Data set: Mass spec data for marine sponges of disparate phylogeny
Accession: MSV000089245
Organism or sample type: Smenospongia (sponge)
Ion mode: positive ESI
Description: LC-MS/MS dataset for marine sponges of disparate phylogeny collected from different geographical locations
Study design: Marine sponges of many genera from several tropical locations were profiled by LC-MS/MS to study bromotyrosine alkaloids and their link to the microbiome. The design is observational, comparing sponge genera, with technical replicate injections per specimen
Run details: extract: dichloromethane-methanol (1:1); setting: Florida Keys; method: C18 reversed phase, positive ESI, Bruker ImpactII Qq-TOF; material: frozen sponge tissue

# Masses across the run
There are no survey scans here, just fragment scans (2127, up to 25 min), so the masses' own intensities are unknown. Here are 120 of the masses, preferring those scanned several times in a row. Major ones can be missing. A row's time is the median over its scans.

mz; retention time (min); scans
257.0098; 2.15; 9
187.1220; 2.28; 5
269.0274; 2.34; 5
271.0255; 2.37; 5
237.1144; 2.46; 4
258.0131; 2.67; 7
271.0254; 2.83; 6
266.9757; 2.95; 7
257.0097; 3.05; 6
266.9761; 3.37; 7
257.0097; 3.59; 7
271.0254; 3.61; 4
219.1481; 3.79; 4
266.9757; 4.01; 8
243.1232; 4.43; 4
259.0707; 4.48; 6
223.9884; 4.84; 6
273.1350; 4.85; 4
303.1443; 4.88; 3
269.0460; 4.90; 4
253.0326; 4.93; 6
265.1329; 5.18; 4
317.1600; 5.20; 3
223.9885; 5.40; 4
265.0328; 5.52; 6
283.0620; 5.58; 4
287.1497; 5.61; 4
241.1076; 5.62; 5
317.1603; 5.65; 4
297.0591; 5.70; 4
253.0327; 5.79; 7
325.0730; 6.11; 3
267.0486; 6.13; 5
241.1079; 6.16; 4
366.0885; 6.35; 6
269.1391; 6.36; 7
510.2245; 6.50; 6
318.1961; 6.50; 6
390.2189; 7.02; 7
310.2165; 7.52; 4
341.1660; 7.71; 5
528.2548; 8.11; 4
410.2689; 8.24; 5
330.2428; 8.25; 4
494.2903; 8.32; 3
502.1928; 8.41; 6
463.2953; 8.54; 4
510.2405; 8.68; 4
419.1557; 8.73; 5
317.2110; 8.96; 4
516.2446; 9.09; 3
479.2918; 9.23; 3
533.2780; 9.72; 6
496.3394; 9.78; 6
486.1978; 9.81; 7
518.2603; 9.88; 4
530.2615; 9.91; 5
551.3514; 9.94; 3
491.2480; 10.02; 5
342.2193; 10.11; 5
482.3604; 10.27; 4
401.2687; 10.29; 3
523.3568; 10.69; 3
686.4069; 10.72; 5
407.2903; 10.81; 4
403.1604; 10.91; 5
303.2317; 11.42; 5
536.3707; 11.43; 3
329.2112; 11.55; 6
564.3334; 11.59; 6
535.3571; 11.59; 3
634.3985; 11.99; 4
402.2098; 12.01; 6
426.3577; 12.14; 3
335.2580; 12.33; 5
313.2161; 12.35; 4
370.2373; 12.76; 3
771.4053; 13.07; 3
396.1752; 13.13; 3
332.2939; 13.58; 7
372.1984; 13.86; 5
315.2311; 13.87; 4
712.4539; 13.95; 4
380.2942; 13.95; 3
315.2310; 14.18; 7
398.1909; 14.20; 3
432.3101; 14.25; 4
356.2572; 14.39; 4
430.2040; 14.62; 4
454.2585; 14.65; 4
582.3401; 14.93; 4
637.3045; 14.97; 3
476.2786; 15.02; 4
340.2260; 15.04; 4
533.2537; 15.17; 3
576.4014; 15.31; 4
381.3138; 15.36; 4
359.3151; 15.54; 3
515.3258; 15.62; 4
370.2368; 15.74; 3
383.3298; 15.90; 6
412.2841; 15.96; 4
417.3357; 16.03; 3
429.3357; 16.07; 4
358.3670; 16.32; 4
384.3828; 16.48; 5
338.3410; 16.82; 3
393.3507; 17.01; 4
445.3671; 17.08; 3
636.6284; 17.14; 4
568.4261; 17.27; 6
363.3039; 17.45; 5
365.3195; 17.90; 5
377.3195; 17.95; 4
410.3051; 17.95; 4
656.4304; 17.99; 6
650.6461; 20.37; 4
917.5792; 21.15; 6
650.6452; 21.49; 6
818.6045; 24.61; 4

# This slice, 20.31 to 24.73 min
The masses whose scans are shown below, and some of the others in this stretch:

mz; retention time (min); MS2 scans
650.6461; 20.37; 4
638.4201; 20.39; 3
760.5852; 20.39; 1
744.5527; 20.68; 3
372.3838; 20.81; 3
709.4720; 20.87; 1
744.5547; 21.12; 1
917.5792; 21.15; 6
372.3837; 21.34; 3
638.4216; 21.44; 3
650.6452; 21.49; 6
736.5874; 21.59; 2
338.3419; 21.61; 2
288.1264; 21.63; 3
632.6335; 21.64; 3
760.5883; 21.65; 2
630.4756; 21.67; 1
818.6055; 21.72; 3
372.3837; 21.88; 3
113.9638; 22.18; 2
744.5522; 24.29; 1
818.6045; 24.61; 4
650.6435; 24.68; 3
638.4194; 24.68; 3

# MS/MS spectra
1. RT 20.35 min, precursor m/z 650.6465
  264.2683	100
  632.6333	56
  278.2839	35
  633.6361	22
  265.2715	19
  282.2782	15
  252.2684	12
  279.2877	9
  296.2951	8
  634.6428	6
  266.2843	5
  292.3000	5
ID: [M+H]+ of Cer 42:1;O2, C42H83NO3 (rule-based lipid annotation). Sum composition; the individual chains are not resolved.
Peaks: 632.6333: C42H82NO2+; 296.2951: C19H38NO+; 292.3000: C20H38N+; 282.2782: C18H36NO+; 278.2839: C19H36N+; 266.2843: C18H36N+; 264.2683: C18H34N+; 252.2684: C17H34N+

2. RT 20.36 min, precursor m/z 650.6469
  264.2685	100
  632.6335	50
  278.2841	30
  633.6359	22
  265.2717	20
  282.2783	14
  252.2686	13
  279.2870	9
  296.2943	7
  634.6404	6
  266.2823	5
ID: Cer 18:1;O2/24:0, C42H83NO3, [M+H]+; ceramide by its class-specific fragments.
Peaks: 632.6335: C42H82NO2+; 296.2943: C19H38NO+; 282.2783: C18H36NO+; 278.2841: C19H36N+; 266.2823: C18H36N+; 264.2685: C18H34N+; 252.2686: C17H34N+

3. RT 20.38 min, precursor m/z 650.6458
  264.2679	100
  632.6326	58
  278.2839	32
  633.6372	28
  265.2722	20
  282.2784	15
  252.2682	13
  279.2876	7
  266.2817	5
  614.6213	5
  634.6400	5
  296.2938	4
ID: Lipid: Cer 42:1;O2 (C42H83NO3, [M+H]+). Only the total of carbons and double bonds is known.
Peaks: 632.6326: C42H82NO2+; 614.6213: C42H80NO+; 296.2938: C19H38NO+; 282.2784: C18H36NO+; 278.2839: C19H36N+; 264.2679: C18H34N+; 252.2682: C17H34N+

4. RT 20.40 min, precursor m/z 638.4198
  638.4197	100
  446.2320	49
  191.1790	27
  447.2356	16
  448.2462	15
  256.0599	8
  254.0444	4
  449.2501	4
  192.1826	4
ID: Likely formula C42H55NO4 ([M+H]+, ion C42H56NO4+).
Peaks: 638.4197: precursor; 448.2462: C28H34NO4+; 446.2320: C28H32NO4+; 256.0599: C14H10NO4+; 254.0444: C14H8NO4+

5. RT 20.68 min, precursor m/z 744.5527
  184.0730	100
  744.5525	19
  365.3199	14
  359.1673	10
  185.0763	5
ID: Composition C41H79NO8P+; not identified further. Likely class: Glycerophospholipids.
Peaks: 744.5525: precursor; 184.0730: C5H15NO4P+

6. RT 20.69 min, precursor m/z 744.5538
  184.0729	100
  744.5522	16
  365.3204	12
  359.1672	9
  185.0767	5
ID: Composition C41H79NO8P+; not identified further.
Peaks: 744.5522: precursor; 184.0729: C5H15NO4P+

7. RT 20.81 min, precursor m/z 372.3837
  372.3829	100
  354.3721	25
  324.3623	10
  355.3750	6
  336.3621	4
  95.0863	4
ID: Likely formula C23H49NO2 ([M+H]+, ion C23H50NO2+).
Peaks: 372.3829: precursor; 354.3721: C23H48NO+; 336.3621: C23H46N+; 324.3623: C22H46N+; 95.0863: C7H11+

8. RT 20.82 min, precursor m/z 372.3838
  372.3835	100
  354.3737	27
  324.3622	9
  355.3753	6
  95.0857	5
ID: Likely formula C23H49NO2 ([M+H]+, ion C23H50NO2+).
Peaks: 372.3835: precursor; 354.3737: C23H48NO+; 324.3622: C22H46N+; 95.0857: C7H11+

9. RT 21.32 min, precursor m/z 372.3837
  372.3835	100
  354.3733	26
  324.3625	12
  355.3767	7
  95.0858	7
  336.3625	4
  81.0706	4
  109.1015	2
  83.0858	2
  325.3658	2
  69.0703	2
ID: Likely formula C23H49NO2 ([M+H]+, ion C23H50NO2+).
Peaks: 372.3835: precursor; 354.3733: C23H48NO+; 336.3625: C23H46N+; 324.3625: C22H46N+; 109.1015: C8H13+; 95.0858: C7H11+; 83.0858: C6H11+; 81.0706: C6H9+; 69.0703: C5H9+

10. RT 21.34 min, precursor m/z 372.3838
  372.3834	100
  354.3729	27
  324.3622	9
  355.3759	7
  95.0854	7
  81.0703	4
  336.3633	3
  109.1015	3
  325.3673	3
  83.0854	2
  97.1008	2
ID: Likely formula C23H49NO2 ([M+H]+, ion C23H50NO2+).
Peaks: 372.3834: precursor; 354.3729: C23H48NO+; 336.3633: C23H46N+; 324.3622: C22H46N+; 109.1015: C8H13+; 97.1008: C7H13+; 95.0854: C7H11+; 83.0854: C6H11+; 81.0703: C6H9+

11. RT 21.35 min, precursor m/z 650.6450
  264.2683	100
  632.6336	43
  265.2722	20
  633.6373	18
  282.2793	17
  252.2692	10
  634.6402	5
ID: Level 3: Cer 18:1;O2/24:0 | C42H83NO3 | [M+H]+. Double-bond positions are not determined.
Peaks: 632.6336: C42H82NO2+; 282.2793: C18H36NO+; 264.2683: C18H34N+; 252.2692: C17H34N+

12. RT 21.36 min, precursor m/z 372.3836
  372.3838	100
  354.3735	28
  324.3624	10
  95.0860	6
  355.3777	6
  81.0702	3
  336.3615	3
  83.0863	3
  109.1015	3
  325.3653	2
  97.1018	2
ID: Likely formula C23H49NO2 ([M+H]+, ion C23H50NO2+).
Peaks: 372.3838: precursor; 354.3735: C23H48NO+; 336.3615: C23H46N+; 324.3624: C22H46N+; 109.1015: C8H13+; 97.1018: C7H13+; 95.0860: C7H11+; 83.0863: C6H11+; 81.0702: C6H9+

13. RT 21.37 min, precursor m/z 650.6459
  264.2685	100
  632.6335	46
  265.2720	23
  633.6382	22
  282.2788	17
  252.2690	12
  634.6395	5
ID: Fragments are those of a ceramide. Mass fits Cer 18:1;O2/24:0, C42H83NO3, as [M+H]+. Double-bond positions are not determined.
Peaks: 632.6335: C42H82NO2+; 282.2788: C18H36NO+; 264.2685: C18H34N+; 252.2690: C17H34N+

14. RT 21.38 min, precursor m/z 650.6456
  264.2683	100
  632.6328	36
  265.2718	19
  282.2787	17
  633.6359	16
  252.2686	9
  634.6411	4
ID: The fragments point to ceramide: Cer 18:1;O2/24:0, C42H83NO3, [M+H]+. Double-bond positions are not determined.
Peaks: 632.6328: C42H82NO2+; 282.2787: C18H36NO+; 264.2683: C18H34N+; 252.2686: C17H34N+

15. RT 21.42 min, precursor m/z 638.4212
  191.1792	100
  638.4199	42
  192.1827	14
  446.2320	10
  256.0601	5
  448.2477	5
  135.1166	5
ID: Likely formula C42H55NO4 ([M+H]+, ion C42H56NO4+). Likely class: Prenol lipids.
Peaks: 638.4199: precursor; 448.2477: C28H34NO4+; 446.2320: C28H32NO4+; 256.0601: C14H10NO4+; 135.1166: C10H15+

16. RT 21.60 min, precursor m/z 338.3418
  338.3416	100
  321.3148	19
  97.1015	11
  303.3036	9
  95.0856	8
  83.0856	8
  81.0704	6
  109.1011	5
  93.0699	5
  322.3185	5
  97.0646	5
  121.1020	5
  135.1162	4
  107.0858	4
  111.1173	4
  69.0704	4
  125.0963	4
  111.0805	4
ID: Composition C22H44NO+; not identified further. Likely class: Fatty Acyls. Possibly formed in the source.
Peaks: 338.3416: precursor; 321.3148: C22H41O+; 303.3036: C22H39+; 135.1162: C10H15+; 125.0963: C8H13O+; 121.1020: C9H13+; 111.1173: C8H15+; 111.0805: C7H11O+; 109.1011: C8H13+; 107.0858: C8H11+; 97.1015: C7H13+; 97.0646: C6H9O+; 95.0856: C7H11+; 93.0699: C7H9+; 83.0856: C6H11+; 81.0704: C6H9+; 69.0704: C5H9+

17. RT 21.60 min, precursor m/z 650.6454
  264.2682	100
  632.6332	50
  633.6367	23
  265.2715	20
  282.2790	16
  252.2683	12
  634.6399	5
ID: Level 3: Cer 18:1;O2/24:0 | C42H83NO3 | [M+H]+.
Peaks: 632.6332: C42H82NO2+; 282.2790: C18H36NO+; 264.2682: C18H34N+; 252.2683: C17H34N+

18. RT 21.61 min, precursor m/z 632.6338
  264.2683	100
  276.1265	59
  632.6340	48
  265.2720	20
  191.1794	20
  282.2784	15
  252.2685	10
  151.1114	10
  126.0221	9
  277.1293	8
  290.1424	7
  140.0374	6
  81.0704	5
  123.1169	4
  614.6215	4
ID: Best ion formula, uncertain: C42H82NO2+. Likely class: Sphingolipids.
Peaks: 632.6340: precursor; 614.6215: C42H80NO+; 282.2784: C18H36NO+; 264.2683: C18H34N+; 252.2685: C17H34N+; 151.1114: C10H15O+; 123.1169: C9H15+; 81.0704: C6H9+

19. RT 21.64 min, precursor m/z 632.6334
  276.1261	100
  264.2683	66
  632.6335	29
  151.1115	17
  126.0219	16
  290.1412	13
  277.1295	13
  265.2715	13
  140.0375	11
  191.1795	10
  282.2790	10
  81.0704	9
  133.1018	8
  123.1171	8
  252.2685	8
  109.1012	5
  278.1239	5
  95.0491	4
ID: Best ion formula, uncertain: C42H82NO2+. Some main peaks are unassigned, so the spectrum may be mixed.

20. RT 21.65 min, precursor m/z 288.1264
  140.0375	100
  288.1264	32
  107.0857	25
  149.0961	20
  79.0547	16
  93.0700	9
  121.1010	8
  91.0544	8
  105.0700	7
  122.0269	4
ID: Best ion formula, uncertain: C13H22NO4S+.
Peaks: 288.1264: precursor; 149.0961: C10H13O+; 140.0375: C3H10NO3S+; 122.0269: C3H8NO2S+; 121.1010: C9H13+; 107.0857: C8H11+; 105.0700: C8H9+; 93.0700: C7H9+; 91.0544: C7H7+; 79.0547: C6H7+

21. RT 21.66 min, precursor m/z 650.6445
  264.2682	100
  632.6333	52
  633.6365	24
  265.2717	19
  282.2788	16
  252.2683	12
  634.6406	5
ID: Level 3: Cer 18:1;O2/24:0 | C42H83NO3 | [M+H]+.
Peaks: 632.6333: C42H82NO2+; 282.2788: C18H36NO+; 264.2682: C18H34N+; 252.2683: C17H34N+

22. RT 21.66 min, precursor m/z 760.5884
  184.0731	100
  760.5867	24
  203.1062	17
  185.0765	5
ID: [M+H]+ of PC 34:1, C42H82NO8P (rule-based lipid annotation).
Peaks: 760.5867: precursor; 203.1062: C13H15O2+; 184.0731: C5H15NO4P+

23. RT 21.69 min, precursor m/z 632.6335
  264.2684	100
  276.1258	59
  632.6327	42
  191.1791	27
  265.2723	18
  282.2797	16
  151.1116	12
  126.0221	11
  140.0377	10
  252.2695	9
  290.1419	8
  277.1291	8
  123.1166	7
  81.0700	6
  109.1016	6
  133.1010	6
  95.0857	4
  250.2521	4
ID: Composition C42H82NO2+; not identified further.
Peaks: 632.6327: precursor; 282.2797: C18H36NO+; 264.2684: C18H34N+; 252.2695: C17H34N+; 250.2521: C17H32N+; 151.1116: C10H15O+; 133.1010: C10H13+; 123.1166: C9H15+; 109.1016: C8H13+; 95.0857: C7H11+; 81.0700: C6H9+

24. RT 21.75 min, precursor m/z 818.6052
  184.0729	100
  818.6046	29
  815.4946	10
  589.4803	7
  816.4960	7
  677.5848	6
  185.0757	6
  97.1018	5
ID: Composition C48H85NO7P+; not identified further. Likely class: Glycerophospholipids.
Peaks: 818.6046: precursor; 184.0729: C5H15NO4P+; 97.1018: C7H13+

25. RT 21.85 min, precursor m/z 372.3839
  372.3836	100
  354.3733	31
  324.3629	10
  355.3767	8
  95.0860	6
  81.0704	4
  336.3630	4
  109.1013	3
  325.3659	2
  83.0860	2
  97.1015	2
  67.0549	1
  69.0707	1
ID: Likely formula C23H49NO2 ([M+H]+, ion C23H50NO2+).
Peaks: 372.3836: precursor; 354.3733: C23H48NO+; 336.3630: C23H46N+; 324.3629: C22H46N+; 109.1013: C8H13+; 97.1015: C7H13+; 95.0860: C7H11+; 83.0860: C6H11+; 81.0704: C6H9+; 69.0707: C5H9+; 67.0549: C5H7+

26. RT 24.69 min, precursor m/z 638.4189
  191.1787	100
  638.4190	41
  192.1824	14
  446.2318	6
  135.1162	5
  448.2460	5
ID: Best ion formula, uncertain: C42H56NO4+.
Peaks: 638.4190: precursor; 448.2460: C28H34NO4+; 446.2318: C28H32NO4+; 135.1162: C10H15+

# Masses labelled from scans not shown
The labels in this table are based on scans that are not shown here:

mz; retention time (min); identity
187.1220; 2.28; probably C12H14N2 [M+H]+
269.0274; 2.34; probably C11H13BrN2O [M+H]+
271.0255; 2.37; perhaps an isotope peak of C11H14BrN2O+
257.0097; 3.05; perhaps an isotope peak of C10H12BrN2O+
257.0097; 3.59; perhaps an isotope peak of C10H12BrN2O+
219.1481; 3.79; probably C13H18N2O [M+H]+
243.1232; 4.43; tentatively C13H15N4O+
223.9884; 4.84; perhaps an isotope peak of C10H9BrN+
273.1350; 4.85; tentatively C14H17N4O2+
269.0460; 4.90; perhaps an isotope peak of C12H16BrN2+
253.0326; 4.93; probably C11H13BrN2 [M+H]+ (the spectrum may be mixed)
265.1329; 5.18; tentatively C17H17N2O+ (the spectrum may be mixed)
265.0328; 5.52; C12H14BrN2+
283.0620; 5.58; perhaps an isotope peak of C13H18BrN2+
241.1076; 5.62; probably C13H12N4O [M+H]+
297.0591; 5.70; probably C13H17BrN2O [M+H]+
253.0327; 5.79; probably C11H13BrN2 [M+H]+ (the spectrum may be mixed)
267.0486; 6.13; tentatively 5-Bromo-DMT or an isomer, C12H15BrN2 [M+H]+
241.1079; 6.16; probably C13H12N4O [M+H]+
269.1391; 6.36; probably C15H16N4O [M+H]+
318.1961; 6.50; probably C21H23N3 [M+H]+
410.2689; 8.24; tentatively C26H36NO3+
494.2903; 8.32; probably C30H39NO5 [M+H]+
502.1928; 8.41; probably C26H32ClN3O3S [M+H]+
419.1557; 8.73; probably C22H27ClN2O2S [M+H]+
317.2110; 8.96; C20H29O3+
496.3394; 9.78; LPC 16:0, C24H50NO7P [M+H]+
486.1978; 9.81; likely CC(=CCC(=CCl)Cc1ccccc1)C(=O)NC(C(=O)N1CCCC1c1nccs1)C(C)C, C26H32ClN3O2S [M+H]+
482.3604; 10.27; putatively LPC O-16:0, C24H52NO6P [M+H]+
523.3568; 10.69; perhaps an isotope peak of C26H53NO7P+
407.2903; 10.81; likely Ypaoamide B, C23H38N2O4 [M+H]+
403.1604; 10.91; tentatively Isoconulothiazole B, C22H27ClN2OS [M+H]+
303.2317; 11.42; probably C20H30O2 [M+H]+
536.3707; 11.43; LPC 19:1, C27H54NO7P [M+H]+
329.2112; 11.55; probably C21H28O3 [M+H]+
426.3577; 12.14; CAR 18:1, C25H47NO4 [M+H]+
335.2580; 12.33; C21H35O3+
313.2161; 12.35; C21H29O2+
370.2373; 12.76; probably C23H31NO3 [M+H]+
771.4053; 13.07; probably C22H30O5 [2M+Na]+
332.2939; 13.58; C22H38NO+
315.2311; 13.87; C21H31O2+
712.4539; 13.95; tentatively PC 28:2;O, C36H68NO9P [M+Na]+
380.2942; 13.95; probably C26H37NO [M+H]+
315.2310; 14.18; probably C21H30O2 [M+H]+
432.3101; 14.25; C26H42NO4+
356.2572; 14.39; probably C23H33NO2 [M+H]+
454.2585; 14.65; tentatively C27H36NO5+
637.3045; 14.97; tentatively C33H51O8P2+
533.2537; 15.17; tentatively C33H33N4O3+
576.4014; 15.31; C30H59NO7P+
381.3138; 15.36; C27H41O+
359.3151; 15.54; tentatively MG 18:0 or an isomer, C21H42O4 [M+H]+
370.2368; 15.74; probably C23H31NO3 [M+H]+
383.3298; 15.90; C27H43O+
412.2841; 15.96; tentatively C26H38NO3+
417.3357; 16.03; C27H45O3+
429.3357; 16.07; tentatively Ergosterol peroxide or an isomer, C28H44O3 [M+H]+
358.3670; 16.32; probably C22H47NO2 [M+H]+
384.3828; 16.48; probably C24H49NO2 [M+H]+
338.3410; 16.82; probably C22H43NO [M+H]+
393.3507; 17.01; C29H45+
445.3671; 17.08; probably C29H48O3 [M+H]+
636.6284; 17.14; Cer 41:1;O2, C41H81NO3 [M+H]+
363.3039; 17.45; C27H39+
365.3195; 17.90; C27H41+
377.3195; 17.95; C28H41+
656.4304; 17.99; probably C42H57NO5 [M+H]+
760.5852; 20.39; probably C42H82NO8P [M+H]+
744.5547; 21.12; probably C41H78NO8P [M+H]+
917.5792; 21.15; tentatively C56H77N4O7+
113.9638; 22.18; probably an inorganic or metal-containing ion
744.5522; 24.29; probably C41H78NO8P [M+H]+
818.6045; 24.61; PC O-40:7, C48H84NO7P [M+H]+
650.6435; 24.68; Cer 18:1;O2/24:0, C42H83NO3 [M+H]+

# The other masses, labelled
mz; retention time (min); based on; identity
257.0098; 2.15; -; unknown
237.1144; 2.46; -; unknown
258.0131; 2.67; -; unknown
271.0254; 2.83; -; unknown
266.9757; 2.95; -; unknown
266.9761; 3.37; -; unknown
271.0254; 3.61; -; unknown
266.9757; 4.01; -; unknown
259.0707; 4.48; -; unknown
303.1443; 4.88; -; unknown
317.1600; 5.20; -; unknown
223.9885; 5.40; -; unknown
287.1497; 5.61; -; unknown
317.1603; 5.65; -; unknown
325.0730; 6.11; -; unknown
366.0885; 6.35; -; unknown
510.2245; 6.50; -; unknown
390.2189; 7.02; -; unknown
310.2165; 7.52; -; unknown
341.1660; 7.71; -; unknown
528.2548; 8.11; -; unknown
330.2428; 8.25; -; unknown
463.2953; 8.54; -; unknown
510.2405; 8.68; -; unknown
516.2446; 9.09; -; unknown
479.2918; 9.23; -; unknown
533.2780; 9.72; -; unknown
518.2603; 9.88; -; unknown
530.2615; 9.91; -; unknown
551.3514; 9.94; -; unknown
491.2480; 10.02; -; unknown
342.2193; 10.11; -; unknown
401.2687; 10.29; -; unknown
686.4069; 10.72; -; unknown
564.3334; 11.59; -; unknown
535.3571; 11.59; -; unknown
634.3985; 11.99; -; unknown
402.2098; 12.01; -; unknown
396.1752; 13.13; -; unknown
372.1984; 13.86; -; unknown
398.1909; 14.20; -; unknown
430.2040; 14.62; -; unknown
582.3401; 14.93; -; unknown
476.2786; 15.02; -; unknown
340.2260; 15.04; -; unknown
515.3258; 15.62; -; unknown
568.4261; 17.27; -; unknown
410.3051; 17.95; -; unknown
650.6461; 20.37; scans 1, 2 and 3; Cer 42:1;O2, C42H83NO3 [M+H]+
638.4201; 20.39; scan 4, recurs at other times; probably C42H55NO4 [M+H]+ (perhaps background, or a peak's tail)
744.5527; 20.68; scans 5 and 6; C41H79NO8P+
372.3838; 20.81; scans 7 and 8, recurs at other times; probably C23H49NO2 [M+H]+ (perhaps background, or a peak's tail)
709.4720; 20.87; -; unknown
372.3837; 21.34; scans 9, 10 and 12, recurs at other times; probably C23H49NO2 [M+H]+ (perhaps background, or a peak's tail)
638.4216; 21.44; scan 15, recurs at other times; probably C42H55NO4 [M+H]+ (perhaps background, or a peak's tail)
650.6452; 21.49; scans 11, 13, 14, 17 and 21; Cer 18:1;O2/24:0, C42H83NO3 [M+H]+
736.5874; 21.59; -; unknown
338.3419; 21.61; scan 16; C22H44NO+
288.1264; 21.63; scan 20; tentatively C13H22NO4S+
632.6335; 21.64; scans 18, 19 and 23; tentatively C42H82NO2+
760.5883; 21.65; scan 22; PC 34:1, C42H82NO8P [M+H]+
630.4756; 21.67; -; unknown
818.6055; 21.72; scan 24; C48H85NO7P+
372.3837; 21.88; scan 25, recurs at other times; probably C23H49NO2 [M+H]+ (perhaps background, or a peak's tail)
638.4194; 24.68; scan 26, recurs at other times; tentatively C42H56NO4+ (perhaps background, or a peak's tail)